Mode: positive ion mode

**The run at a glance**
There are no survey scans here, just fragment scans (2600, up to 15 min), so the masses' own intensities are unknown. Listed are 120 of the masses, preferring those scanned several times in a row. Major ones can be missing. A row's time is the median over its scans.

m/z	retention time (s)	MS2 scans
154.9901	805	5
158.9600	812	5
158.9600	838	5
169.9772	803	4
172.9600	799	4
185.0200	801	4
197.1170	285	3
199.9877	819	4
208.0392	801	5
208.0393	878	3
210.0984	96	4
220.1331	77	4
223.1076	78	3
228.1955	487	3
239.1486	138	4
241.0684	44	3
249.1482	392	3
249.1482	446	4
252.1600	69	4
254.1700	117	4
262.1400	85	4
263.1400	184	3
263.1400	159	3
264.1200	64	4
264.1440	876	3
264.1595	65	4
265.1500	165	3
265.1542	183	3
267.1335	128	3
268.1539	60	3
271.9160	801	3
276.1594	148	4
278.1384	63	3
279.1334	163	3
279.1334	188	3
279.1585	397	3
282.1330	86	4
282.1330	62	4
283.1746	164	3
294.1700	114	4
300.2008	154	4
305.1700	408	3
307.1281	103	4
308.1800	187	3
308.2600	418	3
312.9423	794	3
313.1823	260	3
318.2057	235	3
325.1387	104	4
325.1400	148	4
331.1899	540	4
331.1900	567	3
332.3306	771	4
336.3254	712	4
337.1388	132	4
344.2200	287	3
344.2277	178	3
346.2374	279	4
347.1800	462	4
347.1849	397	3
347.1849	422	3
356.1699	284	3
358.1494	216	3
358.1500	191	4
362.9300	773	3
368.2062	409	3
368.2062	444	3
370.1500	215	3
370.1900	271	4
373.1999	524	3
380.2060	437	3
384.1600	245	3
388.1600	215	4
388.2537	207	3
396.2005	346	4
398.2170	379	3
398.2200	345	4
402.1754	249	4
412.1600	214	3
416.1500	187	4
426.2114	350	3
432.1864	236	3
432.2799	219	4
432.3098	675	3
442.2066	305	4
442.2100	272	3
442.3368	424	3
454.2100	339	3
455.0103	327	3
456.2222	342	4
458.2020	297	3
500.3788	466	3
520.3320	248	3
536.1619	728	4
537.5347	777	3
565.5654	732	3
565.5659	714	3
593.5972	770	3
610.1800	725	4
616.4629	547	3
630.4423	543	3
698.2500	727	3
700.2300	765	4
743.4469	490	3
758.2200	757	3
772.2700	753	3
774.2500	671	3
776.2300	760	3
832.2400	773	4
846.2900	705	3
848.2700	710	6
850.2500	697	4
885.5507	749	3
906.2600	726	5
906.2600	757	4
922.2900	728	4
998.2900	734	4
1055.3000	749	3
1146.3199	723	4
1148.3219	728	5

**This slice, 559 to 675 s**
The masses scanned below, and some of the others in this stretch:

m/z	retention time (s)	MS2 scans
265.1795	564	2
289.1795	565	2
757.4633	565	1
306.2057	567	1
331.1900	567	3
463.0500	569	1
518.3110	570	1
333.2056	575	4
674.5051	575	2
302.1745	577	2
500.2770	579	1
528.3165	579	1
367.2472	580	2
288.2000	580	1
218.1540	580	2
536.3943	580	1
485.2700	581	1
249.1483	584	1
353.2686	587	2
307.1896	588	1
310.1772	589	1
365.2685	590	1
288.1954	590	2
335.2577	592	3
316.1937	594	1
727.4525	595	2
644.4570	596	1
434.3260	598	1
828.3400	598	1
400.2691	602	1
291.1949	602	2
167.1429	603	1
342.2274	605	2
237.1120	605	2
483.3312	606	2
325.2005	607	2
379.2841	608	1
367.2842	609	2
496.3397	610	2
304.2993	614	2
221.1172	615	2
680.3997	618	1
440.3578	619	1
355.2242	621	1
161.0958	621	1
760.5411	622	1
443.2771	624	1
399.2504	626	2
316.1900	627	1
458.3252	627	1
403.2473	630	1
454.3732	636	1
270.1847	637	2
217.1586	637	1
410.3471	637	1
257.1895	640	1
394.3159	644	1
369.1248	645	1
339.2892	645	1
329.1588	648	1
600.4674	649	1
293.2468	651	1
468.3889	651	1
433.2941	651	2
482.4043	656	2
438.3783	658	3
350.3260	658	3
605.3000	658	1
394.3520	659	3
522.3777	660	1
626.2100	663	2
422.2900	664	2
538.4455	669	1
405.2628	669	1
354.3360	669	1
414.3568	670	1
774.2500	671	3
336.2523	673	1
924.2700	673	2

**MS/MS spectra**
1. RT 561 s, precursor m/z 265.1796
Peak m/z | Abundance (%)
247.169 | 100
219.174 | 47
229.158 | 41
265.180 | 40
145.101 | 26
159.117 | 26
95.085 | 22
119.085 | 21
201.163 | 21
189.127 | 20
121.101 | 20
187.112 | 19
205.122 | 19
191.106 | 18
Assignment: Ion C16H25O3+, likely [M+H]+ of C16H24O3; structure open.
Peak formulas, by exact mass:
95.085 C7H11+
119.085 C9H11+
121.101 C9H13+
145.101 C11H13+
159.117 C12H15+
187.112 C13H15O+
189.127 C13H17O+ (C3H8O2 lost)
191.106 C12H15O2+ (C4H10O lost)
201.163 C15H21+ (CH2O2 + H2O lost)
205.122 C13H17O2+ (C3H8O lost)
219.174 C15H23O+ (CH2O2 lost)
229.158 C16H21O+ (2 H2O lost)
247.169 C16H23O2+ (H2O lost)
265.180 precursor

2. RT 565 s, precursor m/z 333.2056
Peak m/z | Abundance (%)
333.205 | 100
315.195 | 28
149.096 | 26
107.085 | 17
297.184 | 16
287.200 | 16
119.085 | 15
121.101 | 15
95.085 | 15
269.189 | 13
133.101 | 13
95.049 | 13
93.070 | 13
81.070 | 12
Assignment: Level 3: related to the [M+H-H2O]+ ion of artemisinin, CC1CCC2C(C)C(=O)OC3OC4(C)CCC1C32OO4, with +C5H8 (+68.0626 Da). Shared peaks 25, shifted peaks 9. That gives C20H29O4+. The scaffold is a hypothesis.
Peak formulas, by exact mass:
81.070 C6H9+
93.070 C7H9+
95.049 C6H7O+
95.085 C7H11+
107.085 C8H11+
119.085 C9H11+
121.101 C9H13+
133.101 C10H13+
149.096 C10H13O+
269.189 C19H25O+ (CH2O2 + H2O lost)
287.200 C19H27O2+ (CH2O2 lost)
297.184 C20H25O2+ (2 H2O lost)
315.195 C20H27O3+ (H2O lost)
333.205 precursor

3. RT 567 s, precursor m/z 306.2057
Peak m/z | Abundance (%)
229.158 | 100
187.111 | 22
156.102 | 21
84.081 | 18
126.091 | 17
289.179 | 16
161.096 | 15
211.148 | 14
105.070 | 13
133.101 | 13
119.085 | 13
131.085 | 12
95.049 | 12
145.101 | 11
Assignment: Composition C18H28NO3+; not identified further.
Peak formulas, by exact mass:
84.081 C5H10N+
95.049 C6H7O+
105.070 C8H9+
119.085 C9H11+
126.091 C7H12NO+
131.085 C10H11+
133.101 C10H13+
145.101 C11H13+
156.102 C8H14NO2+
161.096 C11H13O+
187.111 C13H15O+
211.148 C16H19+
229.158 C16H21O+ (C2H7NO2 lost)
289.179 C18H25O3+ (NH3 lost)

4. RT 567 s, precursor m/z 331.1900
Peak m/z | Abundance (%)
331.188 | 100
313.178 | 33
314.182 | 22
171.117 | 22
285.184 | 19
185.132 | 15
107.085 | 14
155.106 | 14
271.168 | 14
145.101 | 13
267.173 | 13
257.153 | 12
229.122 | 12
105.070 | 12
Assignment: Composition C20H27O4+; not identified further.
Peak formulas, by exact mass:
105.070 C8H9+
107.085 C8H11+
145.101 C11H13+
155.106 C9H15O2+
171.117 C13H15+
185.132 C14H17+
229.122 C15H17O2+
257.153 C17H21O2+ (C3H6O2 lost)
267.173 C19H23O+ (CH2O2 + H2O lost)
271.168 C18H23O2+ (C2H4O2 lost)
285.184 C19H25O2+ (CH2O2 lost)
313.178 C20H25O3+ (H2O lost)
331.188 precursor

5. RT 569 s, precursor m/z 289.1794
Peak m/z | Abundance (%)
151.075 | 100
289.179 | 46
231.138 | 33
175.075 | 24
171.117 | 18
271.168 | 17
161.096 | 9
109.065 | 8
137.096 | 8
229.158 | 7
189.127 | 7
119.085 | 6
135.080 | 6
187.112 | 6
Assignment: Composition C18H25O3+; not identified further.
Peak formulas, by exact mass:
109.065 C7H9O+
119.085 C9H11+
135.080 C9H11O+
137.096 C9H13O+
151.075 C9H11O2+
161.096 C11H13O+
171.117 C13H15+
175.075 C11H11O2+
187.112 C13H15O+
189.127 C13H17O+
229.158 C16H21O+ (C2H4O2 lost)
231.138 C15H19O2+ (C3H6O lost)
271.168 C18H23O2+ (H2O lost)
289.179 precursor

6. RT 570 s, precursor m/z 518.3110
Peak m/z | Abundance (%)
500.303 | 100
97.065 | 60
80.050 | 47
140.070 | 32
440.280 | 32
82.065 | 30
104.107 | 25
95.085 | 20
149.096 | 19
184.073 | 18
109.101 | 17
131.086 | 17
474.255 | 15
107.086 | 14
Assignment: Composition C29H44NO7+; not identified further.
Peak formulas, by exact mass:
80.050 C5H6N+
82.065 C5H8N+
95.085 C7H11+
97.065 C6H9O+
104.107 C5H14NO+
107.086 C8H11+
109.101 C8H13+
131.086 C10H11+
140.070 C7H10NO2+
149.096 C10H13O+
440.280 C27H38NO4+ (C2H6O3 lost)

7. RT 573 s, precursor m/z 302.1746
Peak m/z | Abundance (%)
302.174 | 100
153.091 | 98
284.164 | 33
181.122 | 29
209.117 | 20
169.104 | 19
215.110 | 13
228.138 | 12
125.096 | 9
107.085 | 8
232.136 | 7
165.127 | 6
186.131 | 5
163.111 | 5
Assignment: Composition C18H24NO3+; not identified further.
Peak formulas, by exact mass:
107.085 C8H11+
125.096 C8H13O+
153.091 C9H13O2+
163.111 C11H15O+
165.127 C11H17O+
181.122 C11H17O2+
209.117 C12H17O3+ (C6H7N lost)
228.138 C15H18NO+ (C3H6O2 lost)
284.164 C18H22NO2+ (H2O lost)
302.174 precursor

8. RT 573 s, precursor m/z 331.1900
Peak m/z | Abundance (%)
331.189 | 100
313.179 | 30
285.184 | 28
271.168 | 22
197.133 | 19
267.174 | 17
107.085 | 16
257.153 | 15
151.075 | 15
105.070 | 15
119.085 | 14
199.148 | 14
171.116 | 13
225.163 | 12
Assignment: Composition C20H27O4+; not identified further.
Peak formulas, by exact mass:
105.070 C8H9+
107.085 C8H11+
119.085 C9H11+
151.075 C9H11O2+
171.116 C13H15+
197.133 C15H17+
199.148 C15H19+
225.163 C17H21+
257.153 C17H21O2+ (C3H6O2 lost)
267.174 C19H23O+ (CH2O2 + H2O lost)
271.168 C18H23O2+ (C2H4O2 lost)
285.184 C19H25O2+ (CH2O2 lost)
313.179 C20H25O3+ (H2O lost)
331.189 precursor

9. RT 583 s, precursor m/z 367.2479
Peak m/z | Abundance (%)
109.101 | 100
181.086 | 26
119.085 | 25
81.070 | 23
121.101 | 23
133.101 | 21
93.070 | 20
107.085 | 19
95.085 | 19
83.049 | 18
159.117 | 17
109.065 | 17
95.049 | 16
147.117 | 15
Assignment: Ion C21H35O5+, likely [M+H]+ of C21H34O5; structure open.
Peak formulas, by exact mass:
81.070 C6H9+
83.049 C5H7O+
93.070 C7H9+
95.049 C6H7O+
95.085 C7H11+
107.085 C8H11+
109.065 C7H9O+
109.101 C8H13+
119.085 C9H11+
121.101 C9H13+
133.101 C10H13+
147.117 C11H15+
159.117 C12H15+
181.086 C10H13O3+

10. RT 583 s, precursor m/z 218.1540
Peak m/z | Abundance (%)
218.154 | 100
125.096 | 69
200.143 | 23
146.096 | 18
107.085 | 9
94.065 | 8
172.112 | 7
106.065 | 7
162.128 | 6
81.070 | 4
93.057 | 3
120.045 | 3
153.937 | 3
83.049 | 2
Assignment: Composition C14H20NO+; not identified further.
Peak formulas, by exact mass:
81.070 C6H9+
94.065 C6H8N+
106.065 C7H8N+
107.085 C8H11+
125.096 C8H13O+ (C6H7N lost)
146.096 C10H12N+ (C4H8O lost)
162.128 C11H16N+ (C3H4O lost)
172.112 C12H14N+ (C2H6O lost)
200.143 C14H18N+ (H2O lost)
218.154 precursor

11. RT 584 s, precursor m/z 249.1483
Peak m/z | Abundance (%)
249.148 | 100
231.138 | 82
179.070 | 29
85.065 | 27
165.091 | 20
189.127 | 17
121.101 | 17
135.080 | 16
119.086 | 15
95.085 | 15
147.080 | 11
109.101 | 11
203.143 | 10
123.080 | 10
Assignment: Ion C15H21O3+, likely [M+H]+ of C15H20O3; structure open.
Peak formulas, by exact mass:
85.065 C5H9O+
95.085 C7H11+
109.101 C8H13+
119.086 C9H11+
121.101 C9H13+
123.080 C8H11O+
135.080 C9H11O+
147.080 C10H11O+
165.091 C10H13O2+ (C5H8O lost)
179.070 C10H11O3+ (C5H10 lost)
189.127 C13H17O+ (C2H4O2 lost)
203.143 C14H19O+ (CH2O2 lost)
231.138 C15H19O2+ (H2O lost)
249.148 precursor

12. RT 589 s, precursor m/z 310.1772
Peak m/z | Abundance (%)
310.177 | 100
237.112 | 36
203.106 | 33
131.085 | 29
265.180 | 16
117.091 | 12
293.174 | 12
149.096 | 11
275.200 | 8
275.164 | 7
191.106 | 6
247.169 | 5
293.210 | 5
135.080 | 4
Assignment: Composition C18H25NNaO2+; not identified further. This ion alone may not settle the call.
Peak formulas, by exact mass:
117.091 C6H13O2+
131.085 C10H11+
135.080 C9H11O+
149.096 C10H13O+
191.106 C12H15O2+
203.106 C13H15O2+
237.112 C14H16NNaO+•
247.169 C16H23O2+ (C2H2NNa lost)
265.180 C17H24NNa+•
293.174 C18H24NNaO+•
310.177 precursor

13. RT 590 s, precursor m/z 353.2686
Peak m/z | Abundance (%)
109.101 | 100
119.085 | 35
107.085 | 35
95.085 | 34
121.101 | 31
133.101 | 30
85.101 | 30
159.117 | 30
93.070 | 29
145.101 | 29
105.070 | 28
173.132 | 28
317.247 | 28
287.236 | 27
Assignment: Ion C21H37O4+, likely [M+H]+ of C21H36O4; structure open.
Peak formulas, by exact mass:
85.101 C6H13+
93.070 C7H9+
95.085 C7H11+
105.070 C8H9+
107.085 C8H11+
109.101 C8H13+
119.085 C9H11+
121.101 C9H13+
133.101 C10H13+
145.101 C11H13+
159.117 C12H15+
173.132 C13H17+
287.236 C20H31O+
317.247 C21H33O2+ (2 H2O lost)

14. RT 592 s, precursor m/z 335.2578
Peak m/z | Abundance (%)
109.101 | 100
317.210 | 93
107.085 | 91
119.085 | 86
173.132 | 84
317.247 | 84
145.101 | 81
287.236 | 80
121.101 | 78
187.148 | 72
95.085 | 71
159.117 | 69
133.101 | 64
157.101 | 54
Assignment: Elutes with scan 13, and together they fit one molecule, C21H36O4, as [M+H]+ there and [M+H-H2O]+ here. The ion is then C21H35O3+.
Peak formulas, by exact mass:
95.085 C7H11+
107.085 C8H11+
109.101 C8H13+
119.085 C9H11+
121.101 C9H13+
133.101 C10H13+
145.101 C11H13+
157.101 C12H13+
159.117 C12H15+
173.132 C13H17+
187.148 C14H19+
287.236 C20H31O+ (CH4O2 lost)
317.247 C21H33O2+ (H2O lost)

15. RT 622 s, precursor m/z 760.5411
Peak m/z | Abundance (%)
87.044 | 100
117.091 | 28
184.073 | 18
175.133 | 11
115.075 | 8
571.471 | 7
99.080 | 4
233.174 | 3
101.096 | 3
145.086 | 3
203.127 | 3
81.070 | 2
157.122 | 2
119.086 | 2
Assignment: By mass alone: 117.091 C6H13O2+, 115.075 C6H11O2+, 87.044 C4H7O2+.

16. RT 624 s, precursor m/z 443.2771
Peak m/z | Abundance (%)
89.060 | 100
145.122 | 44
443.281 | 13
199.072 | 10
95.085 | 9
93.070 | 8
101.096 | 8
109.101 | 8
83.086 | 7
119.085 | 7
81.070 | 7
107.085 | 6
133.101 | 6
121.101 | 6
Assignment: Tentative composition C20H44O8P+.
Peak formulas, by exact mass:
81.070 C6H9+
83.086 C6H11+
89.060 C4H9O2+
93.070 C7H9+
95.085 C7H11+
101.096 C6H13O+
107.085 C8H11+
109.101 C8H13+
119.085 C9H11+
121.101 C9H13+
133.101 C10H13+
145.122 C8H17O2+
199.072 C6H16O5P+

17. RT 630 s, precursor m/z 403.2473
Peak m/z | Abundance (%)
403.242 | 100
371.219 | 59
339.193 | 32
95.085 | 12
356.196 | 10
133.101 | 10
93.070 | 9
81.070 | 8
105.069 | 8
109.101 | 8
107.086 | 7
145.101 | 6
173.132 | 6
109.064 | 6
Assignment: By mass alone: 173.132 C13H17+, 145.101 C11H13+, 133.101 C10H13+, 109.101 C8H13+, 109.064 C7H9O+, 107.086 C8H11+, 105.069 C8H9+, 95.085 C7H11+, 93.070 C7H9+, 81.070 C6H9+.

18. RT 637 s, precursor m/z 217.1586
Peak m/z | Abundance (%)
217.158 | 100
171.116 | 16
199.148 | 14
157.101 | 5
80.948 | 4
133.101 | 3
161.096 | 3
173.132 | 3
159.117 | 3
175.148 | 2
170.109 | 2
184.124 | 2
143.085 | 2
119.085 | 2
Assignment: Composition C15H21O+; not identified further.
Peak formulas, by exact mass:
119.085 C9H11+ (C6H10O lost)
133.101 C10H13+ (C5H8O lost)
143.085 C11H11+ (C4H10O lost)
157.101 C12H13+ (C3H8O lost)
159.117 C12H15+ (C3H6O lost)
161.096 C11H13O+ (C4H8 lost)
170.109 C13H14+•
171.116 C13H15+ (C2H6O lost)
173.132 C13H17+ (C2H4O lost)
175.148 C13H19+ (C2H2O lost)
184.124 C14H16+•
199.148 C15H19+ (H2O lost)
217.158 precursor

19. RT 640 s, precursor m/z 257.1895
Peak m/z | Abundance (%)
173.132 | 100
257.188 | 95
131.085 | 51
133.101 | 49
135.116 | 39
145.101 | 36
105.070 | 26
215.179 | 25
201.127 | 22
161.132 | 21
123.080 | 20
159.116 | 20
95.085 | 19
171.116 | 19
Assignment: Composition C18H25O+; not identified further.
Peak formulas, by exact mass:
95.085 C7H11+
105.070 C8H9+
123.080 C8H11O+
131.085 C10H11+
133.101 C10H13+
135.116 C10H15+
145.101 C11H13+
159.116 C12H15+ (C6H10O lost)
161.132 C12H17+ (C6H8O lost)
171.116 C13H15+ (C5H10O lost)
173.132 C13H17+ (C5H8O lost)
201.127 C14H17O+ (C4H8 lost)
215.179 C16H23+ (C2H2O lost)
257.188 precursor

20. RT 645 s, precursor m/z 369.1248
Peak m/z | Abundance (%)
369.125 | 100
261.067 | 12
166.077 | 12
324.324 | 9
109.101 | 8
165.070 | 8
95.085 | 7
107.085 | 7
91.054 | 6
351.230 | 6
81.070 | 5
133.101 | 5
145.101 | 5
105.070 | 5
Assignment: Ion C21H22O4P+, likely [M+H]+ of C21H21O4P; structure open.
Candidates for C21H21O4P [M+H]+, with the chance of each:
Tris(4-methylphenyl) phosphate, Cc1ccc(OP(=O)(Oc2ccc(C)cc2)Oc2ccc(C)cc2)cc1 0.20
Tri-o-tolyl phosphate, Cc1ccccc1OP(=O)(Oc1ccccc1C)Oc1ccccc1C 0.16
Tri-m-Tolyl Phosphate, Cc1cccc(OP(=O)(Oc2cccc(C)c2)Oc2cccc(C)c2)c1 0.08
something else 0.56
Peak formulas, by exact mass:
81.070 C6H9+
91.054 C7H7+
95.085 C7H11+
105.070 C8H9+
107.085 C8H11+
109.101 C8H13+
133.101 C10H13+
145.101 C11H13+
165.070 C13H9+
166.077 C13H10+•
261.067 C14H14O3P+
369.125 precursor

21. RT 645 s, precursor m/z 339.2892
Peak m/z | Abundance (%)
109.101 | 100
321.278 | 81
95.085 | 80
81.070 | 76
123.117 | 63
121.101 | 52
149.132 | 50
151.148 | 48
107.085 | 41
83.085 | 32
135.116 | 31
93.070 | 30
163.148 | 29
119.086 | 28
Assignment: Composition C21H39O3+; not identified further.
Peak formulas, by exact mass:
81.070 C6H9+
83.085 C6H11+
93.070 C7H9+
95.085 C7H11+
107.085 C8H11+
109.101 C8H13+
119.086 C9H11+
121.101 C9H13+
123.117 C9H15+
135.116 C10H15+
149.132 C11H17+
151.148 C11H19+
163.148 C12H19+
321.278 C21H37O2+ (H2O lost)

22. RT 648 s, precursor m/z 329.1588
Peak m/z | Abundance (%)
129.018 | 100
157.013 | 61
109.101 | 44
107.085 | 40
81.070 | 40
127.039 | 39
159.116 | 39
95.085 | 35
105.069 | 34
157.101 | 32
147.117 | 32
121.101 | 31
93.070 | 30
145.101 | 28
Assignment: Composition C16H25O7+; not identified further.
Peak formulas, by exact mass:
81.070 C6H9+
93.070 C7H9+
95.085 C7H11+
105.069 C8H9+
107.085 C8H11+
109.101 C8H13+
121.101 C9H13+
127.039 C6H7O3+
129.018 C5H5O4+
145.101 C11H13+
147.117 C11H15+
157.013 C6H5O5+
157.101 C12H13+
159.116 C12H15+

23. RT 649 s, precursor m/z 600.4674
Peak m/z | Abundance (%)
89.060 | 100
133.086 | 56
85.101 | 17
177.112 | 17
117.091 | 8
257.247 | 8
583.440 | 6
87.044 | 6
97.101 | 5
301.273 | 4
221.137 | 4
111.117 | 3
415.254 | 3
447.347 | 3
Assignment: Ion C30H66NO10+, likely [M+NH4]+ of C30H62O10; structure open. Class: Organooxygen compounds.
Candidates for C30H62O10 [M+NH4]+, with the chance of each:
CCCCCCCCCCOCC(C)OCC(C)OCCOCCOCCOCCOCCOCCOCCO 0.51
Polidocanol, CCCCCCCCCCCCOCCOCCOCCOCCOCCOCCOCCOCCOCCO 0.03
something else 0.46
Peak formulas, by exact mass:
85.101 C6H13+
87.044 C4H7O2+
89.060 C4H9O2+
97.101 C7H13+
117.091 C6H13O2+
133.086 C6H13O3+
177.112 C8H17O4+
257.247 C16H33O2+
583.440 C30H63O10+ (NH3 lost)

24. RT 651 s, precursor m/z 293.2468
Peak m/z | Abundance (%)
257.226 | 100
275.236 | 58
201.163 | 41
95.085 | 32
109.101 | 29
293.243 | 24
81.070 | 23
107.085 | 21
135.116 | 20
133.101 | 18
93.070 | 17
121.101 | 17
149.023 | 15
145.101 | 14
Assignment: Ion C19H33O2+, likely [M+H]+ of C19H32O2; structure open.
Peak formulas, by exact mass:
81.070 C6H9+
93.070 C7H9+
95.085 C7H11+
107.085 C8H11+
109.101 C8H13+
121.101 C9H13+
133.101 C10H13+
135.116 C10H15+
145.101 C11H13+
257.226 C19H29+ (2 H2O lost)
275.236 C19H31O+ (H2O lost)

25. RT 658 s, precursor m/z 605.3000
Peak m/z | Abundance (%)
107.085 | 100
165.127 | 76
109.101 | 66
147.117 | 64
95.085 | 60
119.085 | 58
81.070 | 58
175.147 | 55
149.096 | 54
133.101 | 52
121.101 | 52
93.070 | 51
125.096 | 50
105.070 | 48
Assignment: By mass alone: 165.127 C11H17O+, 149.096 C10H13O+, 147.117 C11H15+, 133.101 C10H13+, 125.096 C8H13O+, 121.101 C9H13+, 119.085 C9H11+, 109.101 C8H13+, 107.085 C8H11+, 105.070 C8H9+, 95.085 C7H11+, 93.070 C7H9+, 81.070 C6H9+.

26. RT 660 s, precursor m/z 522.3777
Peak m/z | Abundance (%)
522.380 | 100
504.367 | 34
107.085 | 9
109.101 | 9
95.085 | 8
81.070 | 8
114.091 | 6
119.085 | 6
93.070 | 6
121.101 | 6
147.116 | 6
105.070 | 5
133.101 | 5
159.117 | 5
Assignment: Ion C30H52NO6+, likely [M+H]+ of C30H51NO6; structure open.
Peak formulas, by exact mass:
81.070 C6H9+
93.070 C7H9+
95.085 C7H11+
105.070 C8H9+
107.085 C8H11+
109.101 C8H13+
114.091 C6H12NO+
119.085 C9H11+
121.101 C9H13+
133.101 C10H13+
147.116 C11H15+
159.117 C12H15+
504.367 C30H50NO5+ (H2O lost)
522.380 precursor

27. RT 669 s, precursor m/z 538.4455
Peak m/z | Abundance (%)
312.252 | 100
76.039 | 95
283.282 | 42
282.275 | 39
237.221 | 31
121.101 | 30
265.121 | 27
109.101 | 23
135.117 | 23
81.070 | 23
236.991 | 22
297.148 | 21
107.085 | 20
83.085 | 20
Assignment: Ion C32H60NO5+, likely [M+H]+ of C32H59NO5; structure open. Class: Carboxylic acids and derivatives.
Candidates for C32H59NO5 [M+H]+, with the chance of each:
2-[8-[(Z)-tetradec-9-enoyl]oxyhexadecanoylamino]acetic acid, CCCCC=CCCCCCCCC(=O)OC(CCCCCCCC)CCCCCCC(=O)NCC(=O)O 0.13
CCCCCC=CCCCCCCCC(=O)OC(CCCCCCC)CCCCCCC(=O)NCC(=O)O 0.05
something else 0.82
Peak formulas, by exact mass:
76.039 C2H6NO2+
81.070 C6H9+
83.085 C6H11+
107.085 C8H11+
109.101 C8H13+
121.101 C9H13+
135.117 C10H15+
237.221 C16H29O+
312.252 C18H34NO3+

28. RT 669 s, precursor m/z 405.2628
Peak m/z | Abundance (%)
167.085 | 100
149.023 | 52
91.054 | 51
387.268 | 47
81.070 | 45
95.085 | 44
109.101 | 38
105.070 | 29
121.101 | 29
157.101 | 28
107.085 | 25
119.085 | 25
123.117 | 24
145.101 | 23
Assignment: Ion C24H37O5+, likely [M+H]+ of C24H36O5; structure open.
Peak formulas, by exact mass:
81.070 C6H9+
91.054 C7H7+
95.085 C7H11+
105.070 C8H9+
107.085 C8H11+
109.101 C8H13+
119.085 C9H11+
121.101 C9H13+
123.117 C9H15+
145.101 C11H13+
149.023 C8H5O3+
157.101 C12H13+
167.085 C13H11+

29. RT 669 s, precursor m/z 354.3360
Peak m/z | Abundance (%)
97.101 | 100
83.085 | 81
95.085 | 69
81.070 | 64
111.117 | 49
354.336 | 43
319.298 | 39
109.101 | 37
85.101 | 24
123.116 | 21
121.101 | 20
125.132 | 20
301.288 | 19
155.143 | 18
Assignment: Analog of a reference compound (NCCCCCCCCCCCCCCCC(=O)C1CCCCC1); mass difference +15.9949, +O. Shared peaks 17, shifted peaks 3. That gives C22H43NO2 ([M+H]+). The formula is firmer than the structure.
Peak formulas, by exact mass:
81.070 C6H9+
83.085 C6H11+
85.101 C6H13+
95.085 C7H11+
97.101 C7H13+
109.101 C8H13+
111.117 C8H15+
121.101 C9H13+
123.116 C9H15+
125.132 C9H17+
319.298 C22H39O+ (H2O + NH3 lost)
354.336 precursor

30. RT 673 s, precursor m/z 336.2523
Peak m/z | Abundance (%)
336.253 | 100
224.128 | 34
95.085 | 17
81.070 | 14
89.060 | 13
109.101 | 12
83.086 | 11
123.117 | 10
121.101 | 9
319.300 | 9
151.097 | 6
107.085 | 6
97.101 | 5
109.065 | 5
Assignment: Composition C20H34NO3+; not identified further.
Peak formulas, by exact mass:
81.070 C6H9+
83.086 C6H11+
95.085 C7H11+
97.101 C7H13+
107.085 C8H11+
109.065 C7H9O+
109.101 C8H13+
121.101 C9H13+
123.117 C9H15+
224.128 C12H18NO3+
336.253 precursor

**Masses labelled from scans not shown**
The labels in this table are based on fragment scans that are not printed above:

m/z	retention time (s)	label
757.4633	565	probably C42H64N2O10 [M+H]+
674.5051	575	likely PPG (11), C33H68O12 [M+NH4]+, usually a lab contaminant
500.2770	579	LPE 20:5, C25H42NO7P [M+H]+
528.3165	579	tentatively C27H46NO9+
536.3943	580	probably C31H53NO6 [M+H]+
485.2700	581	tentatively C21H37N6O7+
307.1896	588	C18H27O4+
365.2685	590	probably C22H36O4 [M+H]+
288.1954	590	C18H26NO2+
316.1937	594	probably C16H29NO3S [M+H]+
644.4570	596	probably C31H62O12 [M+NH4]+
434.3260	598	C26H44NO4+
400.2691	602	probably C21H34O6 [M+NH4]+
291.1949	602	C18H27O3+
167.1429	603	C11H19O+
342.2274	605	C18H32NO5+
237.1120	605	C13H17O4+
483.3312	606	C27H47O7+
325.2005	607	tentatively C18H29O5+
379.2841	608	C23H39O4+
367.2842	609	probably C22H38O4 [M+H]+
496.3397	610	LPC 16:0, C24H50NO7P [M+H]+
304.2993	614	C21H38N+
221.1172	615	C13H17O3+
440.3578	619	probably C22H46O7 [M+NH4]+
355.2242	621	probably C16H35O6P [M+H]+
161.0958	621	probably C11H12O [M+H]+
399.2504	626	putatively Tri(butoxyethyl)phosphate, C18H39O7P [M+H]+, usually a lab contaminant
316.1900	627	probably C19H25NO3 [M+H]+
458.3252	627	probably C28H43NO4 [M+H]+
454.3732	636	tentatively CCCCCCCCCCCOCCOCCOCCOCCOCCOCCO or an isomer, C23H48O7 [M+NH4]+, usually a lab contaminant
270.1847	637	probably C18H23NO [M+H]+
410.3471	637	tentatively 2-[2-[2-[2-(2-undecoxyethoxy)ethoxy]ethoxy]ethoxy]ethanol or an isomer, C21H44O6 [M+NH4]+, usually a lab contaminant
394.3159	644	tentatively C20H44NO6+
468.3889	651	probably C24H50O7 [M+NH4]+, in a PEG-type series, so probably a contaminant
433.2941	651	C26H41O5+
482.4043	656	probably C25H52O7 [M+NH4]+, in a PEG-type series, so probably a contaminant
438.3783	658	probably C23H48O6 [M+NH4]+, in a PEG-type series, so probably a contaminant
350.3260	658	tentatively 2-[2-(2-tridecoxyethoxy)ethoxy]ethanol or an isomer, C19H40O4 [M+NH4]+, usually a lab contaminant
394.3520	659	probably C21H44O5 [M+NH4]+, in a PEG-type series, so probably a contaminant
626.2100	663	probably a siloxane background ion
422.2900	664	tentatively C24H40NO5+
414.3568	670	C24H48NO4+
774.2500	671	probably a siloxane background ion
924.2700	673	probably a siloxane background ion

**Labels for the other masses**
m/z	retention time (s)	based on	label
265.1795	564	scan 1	probably C16H24O3 [M+H]+
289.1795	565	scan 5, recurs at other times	C18H25O3+ (perhaps background, or a peak's tail)
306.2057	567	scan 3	C18H28NO3+
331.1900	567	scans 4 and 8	C20H27O4+
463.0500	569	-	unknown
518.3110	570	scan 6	C29H44NO7+
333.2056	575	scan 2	C20H29O4+
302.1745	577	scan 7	C18H24NO3+
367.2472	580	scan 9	probably C21H34O5 [M+H]+
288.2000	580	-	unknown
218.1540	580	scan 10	C14H20NO+
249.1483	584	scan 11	probably C15H20O3 [M+H]+
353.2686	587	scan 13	probably C21H36O4 [M+H]+
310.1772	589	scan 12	probably C18H25NNaO2+
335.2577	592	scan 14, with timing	probably [M+H-H2O]+ of the molecule that gives 353.2686 (C21H36O4)
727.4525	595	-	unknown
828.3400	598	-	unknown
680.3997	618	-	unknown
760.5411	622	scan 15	unknown
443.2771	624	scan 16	tentatively C20H44O8P+
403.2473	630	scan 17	unknown
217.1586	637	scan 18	C15H21O+
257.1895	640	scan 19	C18H25O+
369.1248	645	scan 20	probably C21H21O4P [M+H]+
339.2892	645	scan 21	C21H39O3+
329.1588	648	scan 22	C16H25O7+
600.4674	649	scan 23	probably C30H62O10 [M+NH4]+, in a PEG-type series, so probably a contaminant
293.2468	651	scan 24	probably C19H32O2 [M+H]+
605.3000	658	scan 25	unknown
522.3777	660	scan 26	probably C30H51NO6 [M+H]+
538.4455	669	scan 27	probably C32H59NO5 [M+H]+
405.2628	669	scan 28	probably C24H36O5 [M+H]+
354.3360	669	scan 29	probably C22H43NO2 [M+H]+
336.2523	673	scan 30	C20H34NO3+

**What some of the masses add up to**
- At 587 s, 2 masses probably come from one molecule, C21H36O4: 353.2686 [M+H]+ and 335.2577 [M+H-H2O]+.